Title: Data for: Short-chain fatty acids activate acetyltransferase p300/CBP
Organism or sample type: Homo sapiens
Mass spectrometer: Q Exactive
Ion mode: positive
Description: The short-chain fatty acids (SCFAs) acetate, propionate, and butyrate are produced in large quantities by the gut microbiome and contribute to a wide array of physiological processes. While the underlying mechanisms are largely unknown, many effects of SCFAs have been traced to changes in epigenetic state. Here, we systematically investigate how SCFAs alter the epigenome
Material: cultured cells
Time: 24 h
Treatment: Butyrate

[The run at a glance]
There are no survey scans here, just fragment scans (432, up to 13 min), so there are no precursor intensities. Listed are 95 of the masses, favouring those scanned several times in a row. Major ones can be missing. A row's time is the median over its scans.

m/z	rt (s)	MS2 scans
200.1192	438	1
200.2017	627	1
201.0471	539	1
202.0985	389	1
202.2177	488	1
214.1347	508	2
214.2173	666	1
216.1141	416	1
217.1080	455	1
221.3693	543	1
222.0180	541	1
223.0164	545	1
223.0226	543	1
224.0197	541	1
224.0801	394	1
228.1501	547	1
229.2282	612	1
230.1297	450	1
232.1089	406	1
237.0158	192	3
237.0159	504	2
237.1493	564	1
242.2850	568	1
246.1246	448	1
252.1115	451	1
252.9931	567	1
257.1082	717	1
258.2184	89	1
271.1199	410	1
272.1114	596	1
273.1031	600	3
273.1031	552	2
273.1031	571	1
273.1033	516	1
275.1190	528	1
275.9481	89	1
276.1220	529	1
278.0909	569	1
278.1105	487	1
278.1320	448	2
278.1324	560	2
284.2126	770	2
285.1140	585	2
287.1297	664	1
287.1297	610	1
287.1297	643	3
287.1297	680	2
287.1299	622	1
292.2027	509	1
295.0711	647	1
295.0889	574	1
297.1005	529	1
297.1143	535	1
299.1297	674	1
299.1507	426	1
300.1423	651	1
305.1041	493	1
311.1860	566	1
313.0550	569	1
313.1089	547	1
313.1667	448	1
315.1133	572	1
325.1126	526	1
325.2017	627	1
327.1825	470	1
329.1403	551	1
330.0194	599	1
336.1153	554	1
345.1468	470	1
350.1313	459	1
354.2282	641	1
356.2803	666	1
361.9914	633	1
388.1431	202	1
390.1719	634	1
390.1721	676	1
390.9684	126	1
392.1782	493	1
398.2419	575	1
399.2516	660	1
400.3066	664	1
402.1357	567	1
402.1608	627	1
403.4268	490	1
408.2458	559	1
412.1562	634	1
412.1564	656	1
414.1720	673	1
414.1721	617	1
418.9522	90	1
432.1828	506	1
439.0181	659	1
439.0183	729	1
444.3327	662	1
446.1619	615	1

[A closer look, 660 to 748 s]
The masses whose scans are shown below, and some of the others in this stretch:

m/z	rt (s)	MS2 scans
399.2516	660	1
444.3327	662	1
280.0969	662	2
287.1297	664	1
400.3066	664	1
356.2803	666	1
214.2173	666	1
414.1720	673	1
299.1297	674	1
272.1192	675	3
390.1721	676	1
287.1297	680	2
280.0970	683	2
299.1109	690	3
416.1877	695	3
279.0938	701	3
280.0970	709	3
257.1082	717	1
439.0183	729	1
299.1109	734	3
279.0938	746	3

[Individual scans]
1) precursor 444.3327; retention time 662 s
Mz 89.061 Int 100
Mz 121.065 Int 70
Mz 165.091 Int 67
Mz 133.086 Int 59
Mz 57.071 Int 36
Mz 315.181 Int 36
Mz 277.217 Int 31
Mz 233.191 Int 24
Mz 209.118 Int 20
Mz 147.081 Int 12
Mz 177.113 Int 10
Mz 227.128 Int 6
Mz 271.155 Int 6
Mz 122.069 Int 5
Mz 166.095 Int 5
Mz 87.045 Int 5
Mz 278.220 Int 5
[M+NH4]+ of C24H42O6, probably CC(C)(C)CC(C)(C)c1ccc(OCCOCCOCCOCCOCCO)cc1. Class: Benzene and substituted derivatives.
Assigned peaks:
- 57.071 C4H9+ from *C(C)(C)C
- 87.045 C4H7O2+
- 121.065 C8H9O+
- 147.081 C10H11O+
- 165.091 C10H13O2+
- 209.118 C12H17O3+
- 227.128 C12H19O4+
- 233.191 C16H25O+ from *CCOc1ccc(C(C)(C)CC(C)(C)C)cc1
- 271.155 C14H23O5+
- 315.181 C16H27O6+ from *c1ccc(OCCOCCOCCOCCOCCO)cc1
Structure candidates for C24H42O6 [M+NH4]+, most likely first:
- CC(C)(C)CC(C)(C)c1ccc(OCCOCCOCCOCCOCCO)cc1 (76%)
- none of these (24%)

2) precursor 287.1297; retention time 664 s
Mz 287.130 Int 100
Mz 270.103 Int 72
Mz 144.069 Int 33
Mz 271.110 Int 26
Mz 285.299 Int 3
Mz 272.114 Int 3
Ion formula probably C18H15N4+.
Assigned peaks:
- 144.069 C9H8N2+•
- 270.103 C18H12N3+
- 287.130 precursor
Structure candidates for C18H14N4 [M+H]+, most likely first:
- Nc1ccc(-c2ccc(N)c3cccnc23)c2ncccc12 (in silico) (11%)
- none of these (89%)

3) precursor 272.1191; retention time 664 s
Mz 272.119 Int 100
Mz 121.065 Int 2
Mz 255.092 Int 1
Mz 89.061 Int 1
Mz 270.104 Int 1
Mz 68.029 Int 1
The ion is C18H14N3+. This scan alone may not settle the call.

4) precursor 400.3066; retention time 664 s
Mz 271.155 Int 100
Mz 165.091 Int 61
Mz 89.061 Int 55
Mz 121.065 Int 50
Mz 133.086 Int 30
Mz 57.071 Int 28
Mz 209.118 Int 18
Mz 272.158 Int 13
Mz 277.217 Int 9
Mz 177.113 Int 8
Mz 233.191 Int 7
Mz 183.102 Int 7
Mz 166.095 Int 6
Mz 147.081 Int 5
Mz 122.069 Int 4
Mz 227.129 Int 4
[M+NH4]+ of C22H38O5, probably Triton X-45(n=4), CC(C)(C)CC(C)(C)c1ccc(OCCOCCOCCOCCO)cc1. Class: Benzene and substituted derivatives.
Assigned peaks:
- 57.071 C4H9+ from *C(C)(C)C
- 121.065 C8H9O+
- 147.081 C10H11O+
- 165.091 C10H13O2+
- 183.102 C10H15O3+
- 209.118 C12H17O3+
- 227.129 C12H19O4+
- 271.155 C14H23O5+ from *c1ccc(OCCOCCOCCOCCO)cc1
Structure candidates for C22H38O5 [M+NH4]+, most likely first:
- Triton X-45(n=4), CC(C)(C)CC(C)(C)c1ccc(OCCOCCOCCOCCO)cc1 (79%)
- none of these (21%)

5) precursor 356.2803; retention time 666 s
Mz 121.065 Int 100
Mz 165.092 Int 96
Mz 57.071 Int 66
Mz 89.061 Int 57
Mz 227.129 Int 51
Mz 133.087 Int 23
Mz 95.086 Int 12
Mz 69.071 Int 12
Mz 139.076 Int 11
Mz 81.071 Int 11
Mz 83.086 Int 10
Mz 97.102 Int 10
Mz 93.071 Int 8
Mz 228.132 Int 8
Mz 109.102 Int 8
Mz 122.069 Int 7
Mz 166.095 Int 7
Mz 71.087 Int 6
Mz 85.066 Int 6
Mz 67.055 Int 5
[M+NH4]+ of C20H34O4, probably CC(C)(C)CC(C)(C)c1ccc(OCCOCCOCCO)cc1.
Assigned peaks:
- 57.071 C4H9+ from *C(C)(C)C
- 67.055 C5H7+
- 69.071 C5H9+
- 71.087 C5H11+ from *CC(C)(C)C
- 81.071 C6H9+
- 83.086 C6H11+
- 85.066 C5H9O+
- 93.071 C7H9+
- 95.086 C7H11+
- 97.102 C7H13+
- 109.102 C8H13+
- 121.065 C8H9O+
- 139.076 C8H11O2+
- 165.092 C10H13O2+
- 227.129 C12H19O4+ from *c1ccc(OCCOCCOCCO)cc1
Structure candidates for C20H34O4 [M+NH4]+, most likely first:
- CC(C)(C)CC(C)(C)c1ccc(OCCOCCOCCO)cc1 (70%)
- none of these (30%)

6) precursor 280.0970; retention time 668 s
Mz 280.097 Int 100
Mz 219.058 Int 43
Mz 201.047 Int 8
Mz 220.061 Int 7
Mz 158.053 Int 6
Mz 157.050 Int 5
Ion formula probably C18H16OP+. What was isolated is the M+1 isotope of that ion.

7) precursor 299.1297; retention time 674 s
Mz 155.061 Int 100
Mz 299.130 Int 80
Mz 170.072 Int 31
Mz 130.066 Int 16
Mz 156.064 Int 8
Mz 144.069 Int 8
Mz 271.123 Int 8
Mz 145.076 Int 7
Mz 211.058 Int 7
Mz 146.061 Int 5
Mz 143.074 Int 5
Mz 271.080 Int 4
Small ions: 145.076 C9H9N2+, 130.066 C9H8N+. Possible markers: 130.066 (indole methylene). Tentative formulas, best first: C11H19N6O2S+ 0.18; C19H15N4+ 0.09.

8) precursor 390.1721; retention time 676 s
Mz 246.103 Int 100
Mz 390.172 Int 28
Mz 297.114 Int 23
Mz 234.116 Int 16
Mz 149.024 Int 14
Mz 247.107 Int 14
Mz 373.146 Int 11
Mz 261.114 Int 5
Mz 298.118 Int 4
Ion formula probably C25H20N5+.
Assigned peaks:
- 234.116 C16H14N2+•
- 246.103 C16H12N3+
- 261.114 C16H13N4+
- 297.114 C19H13N4+
- 373.146 C25H17N4+
- 390.172 precursor

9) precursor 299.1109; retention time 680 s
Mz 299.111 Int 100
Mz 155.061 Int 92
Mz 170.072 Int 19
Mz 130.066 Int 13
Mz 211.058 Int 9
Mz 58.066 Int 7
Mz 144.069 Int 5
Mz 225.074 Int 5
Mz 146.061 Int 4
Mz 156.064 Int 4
Ion formula probably C12H20NaO7+.

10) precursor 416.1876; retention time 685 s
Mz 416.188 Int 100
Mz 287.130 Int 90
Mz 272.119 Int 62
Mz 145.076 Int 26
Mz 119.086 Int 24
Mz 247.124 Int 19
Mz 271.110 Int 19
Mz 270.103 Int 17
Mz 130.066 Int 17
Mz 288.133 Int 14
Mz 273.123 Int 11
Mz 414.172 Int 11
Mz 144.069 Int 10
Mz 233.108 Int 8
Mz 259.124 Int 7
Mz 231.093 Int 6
Small ions: 145.076 C9H9N2+, 130.066 C9H8N+, 119.086 C9H11+. Possible markers: 130.066 (indole methylene).

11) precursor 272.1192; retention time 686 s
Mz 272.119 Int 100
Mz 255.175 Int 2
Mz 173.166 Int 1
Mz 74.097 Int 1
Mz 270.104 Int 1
Ion formula probably C18H14N3+. This scan alone may not settle the call.

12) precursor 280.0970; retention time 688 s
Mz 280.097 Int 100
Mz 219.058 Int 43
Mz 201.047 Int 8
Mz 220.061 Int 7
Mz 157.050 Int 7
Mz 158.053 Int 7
Ion formula probably C18H16OP+. What was isolated is the M+1 isotope of that ion.

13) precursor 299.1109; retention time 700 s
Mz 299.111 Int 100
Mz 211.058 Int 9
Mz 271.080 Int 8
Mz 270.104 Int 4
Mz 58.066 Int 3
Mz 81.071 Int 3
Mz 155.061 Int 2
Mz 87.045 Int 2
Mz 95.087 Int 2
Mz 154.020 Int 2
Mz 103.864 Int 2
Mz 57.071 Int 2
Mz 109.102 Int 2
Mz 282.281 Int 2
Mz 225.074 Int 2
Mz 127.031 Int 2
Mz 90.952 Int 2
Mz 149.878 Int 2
[M+Na]+ of C12H20O7, probably Triethyl citrate, CCOC(=O)CC(O)(CC(=O)OCC)C(=O)OCC. Class: Carboxylic acids and derivatives.
Assigned peaks:
- 57.071 C4H9+
- 81.071 C6H9+
- 87.045 C4H7O2+ from *CC(=O)OCC
- 95.087 C7H11+
- 109.102 C8H13+
- 211.058 C8H12NaO5+
- 225.074 C9H14NaO5+
- 271.080 C10H16NaO7+
- 299.111 precursor
Structure candidates for C12H20O7 [M+Na]+, most likely first:
- Triethyl citrate, CCOC(=O)CC(O)(CC(=O)OCC)C(=O)OCC (86%)
- none of these (14%)

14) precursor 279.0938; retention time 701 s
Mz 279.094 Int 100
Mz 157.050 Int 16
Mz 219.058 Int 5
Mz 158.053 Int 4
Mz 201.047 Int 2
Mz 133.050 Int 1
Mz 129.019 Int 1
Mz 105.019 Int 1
Ion formula probably C18H16OP+.

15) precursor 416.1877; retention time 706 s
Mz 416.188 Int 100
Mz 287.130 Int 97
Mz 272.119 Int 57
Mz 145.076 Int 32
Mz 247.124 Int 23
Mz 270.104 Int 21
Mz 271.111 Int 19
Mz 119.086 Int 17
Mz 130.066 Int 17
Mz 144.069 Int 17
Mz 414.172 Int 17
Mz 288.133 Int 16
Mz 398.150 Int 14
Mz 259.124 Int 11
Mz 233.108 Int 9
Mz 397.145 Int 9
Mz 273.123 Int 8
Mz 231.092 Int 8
Small ions: 145.076 C9H9N2+, 130.066 C9H8N+, 119.086 C9H11+. Possible markers: 130.066 (indole methylene).

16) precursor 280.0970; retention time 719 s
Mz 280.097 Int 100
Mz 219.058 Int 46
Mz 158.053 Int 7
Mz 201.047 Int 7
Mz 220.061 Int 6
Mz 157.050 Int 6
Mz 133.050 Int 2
Ion formula probably C18H16OP+. What was isolated is the M+1 isotope of that ion.

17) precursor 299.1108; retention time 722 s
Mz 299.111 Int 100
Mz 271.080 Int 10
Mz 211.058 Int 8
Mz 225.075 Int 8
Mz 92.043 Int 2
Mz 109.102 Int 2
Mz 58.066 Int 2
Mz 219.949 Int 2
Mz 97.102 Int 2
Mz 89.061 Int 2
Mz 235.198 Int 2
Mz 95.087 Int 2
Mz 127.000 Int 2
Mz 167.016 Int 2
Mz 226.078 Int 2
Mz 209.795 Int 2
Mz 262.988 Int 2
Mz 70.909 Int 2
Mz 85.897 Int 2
Tentatively Triethyl citrate, CCOC(=O)CC(O)(CC(=O)OCC)C(=O)OCC (C12H20O7, [M+Na]+). Class: Carboxylic acids and derivatives.
Assigned peaks:
- 89.061 C4H9O2+
- 95.087 C7H11+
- 97.102 C7H13+
- 109.102 C8H13+
- 127.000 C3H4NaO4+
- 211.058 C8H12NaO5+
- 225.075 C9H14NaO5+
- 271.080 C10H16NaO7+
- 299.111 precursor
Structure candidates for C12H20O7 [M+Na]+, most likely first:
- Triethyl citrate, CCOC(=O)CC(O)(CC(=O)OCC)C(=O)OCC (56%)
- none of these (44%)

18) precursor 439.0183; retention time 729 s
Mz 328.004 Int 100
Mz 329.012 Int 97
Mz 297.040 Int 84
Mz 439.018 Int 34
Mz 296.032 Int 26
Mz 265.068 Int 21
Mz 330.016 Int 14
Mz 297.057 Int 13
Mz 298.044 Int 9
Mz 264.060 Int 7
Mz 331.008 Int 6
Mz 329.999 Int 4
Tentative formulas, best first: C19H11N4O5S2+ 0.11.

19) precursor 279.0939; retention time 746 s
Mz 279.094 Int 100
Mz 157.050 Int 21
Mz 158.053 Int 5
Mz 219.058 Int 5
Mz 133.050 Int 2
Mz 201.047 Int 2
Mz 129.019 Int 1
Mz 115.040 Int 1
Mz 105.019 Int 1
Ion formula probably C18H16OP+.

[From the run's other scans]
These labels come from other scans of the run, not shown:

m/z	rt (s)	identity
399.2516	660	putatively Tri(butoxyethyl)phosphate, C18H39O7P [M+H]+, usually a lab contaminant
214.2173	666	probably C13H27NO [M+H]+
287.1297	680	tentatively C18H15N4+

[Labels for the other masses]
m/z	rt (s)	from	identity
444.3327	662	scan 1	likely CC(C)(C)CC(C)(C)c1ccc(OCCOCCOCCOCCOCCO)cc1, C24H42O6 [M+NH4]+, usually a lab contaminant
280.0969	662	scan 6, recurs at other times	perhaps an isotope peak of C18H16OP+ (perhaps background, or a peak's tail)
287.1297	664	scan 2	tentatively C18H15N4+
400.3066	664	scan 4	likely Triton X-45(n=4), C22H38O5 [M+NH4]+, usually a lab contaminant
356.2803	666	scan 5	likely CC(C)(C)CC(C)(C)c1ccc(OCCOCCOCCO)cc1, C20H34O4 [M+NH4]+, usually a lab contaminant
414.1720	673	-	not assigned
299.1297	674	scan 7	not assigned
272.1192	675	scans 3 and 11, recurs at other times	probably C18H14N3+ (perhaps background, or a peak's tail)
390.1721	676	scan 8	tentatively C25H20N5+
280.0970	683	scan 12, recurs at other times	perhaps an isotope peak of C18H16OP+ (perhaps background, or a peak's tail)
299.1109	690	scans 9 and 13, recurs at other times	likely Triethyl citrate, C12H20O7 [M+Na]+, usually a lab contaminant (perhaps background, or a peak's tail)
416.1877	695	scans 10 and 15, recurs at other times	not assigned (perhaps background, or a peak's tail)
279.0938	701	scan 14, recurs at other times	tentatively C18H16OP+ (perhaps background, or a peak's tail)
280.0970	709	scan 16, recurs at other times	perhaps an isotope peak of C18H16OP+ (perhaps background, or a peak's tail)
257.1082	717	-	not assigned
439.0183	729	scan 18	not assigned
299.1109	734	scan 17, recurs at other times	tentatively Triethyl citrate, C12H20O7 [M+Na]+, usually a lab contaminant (perhaps background, or a peak's tail)
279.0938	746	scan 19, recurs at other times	tentatively C18H16OP+ (perhaps background, or a peak's tail)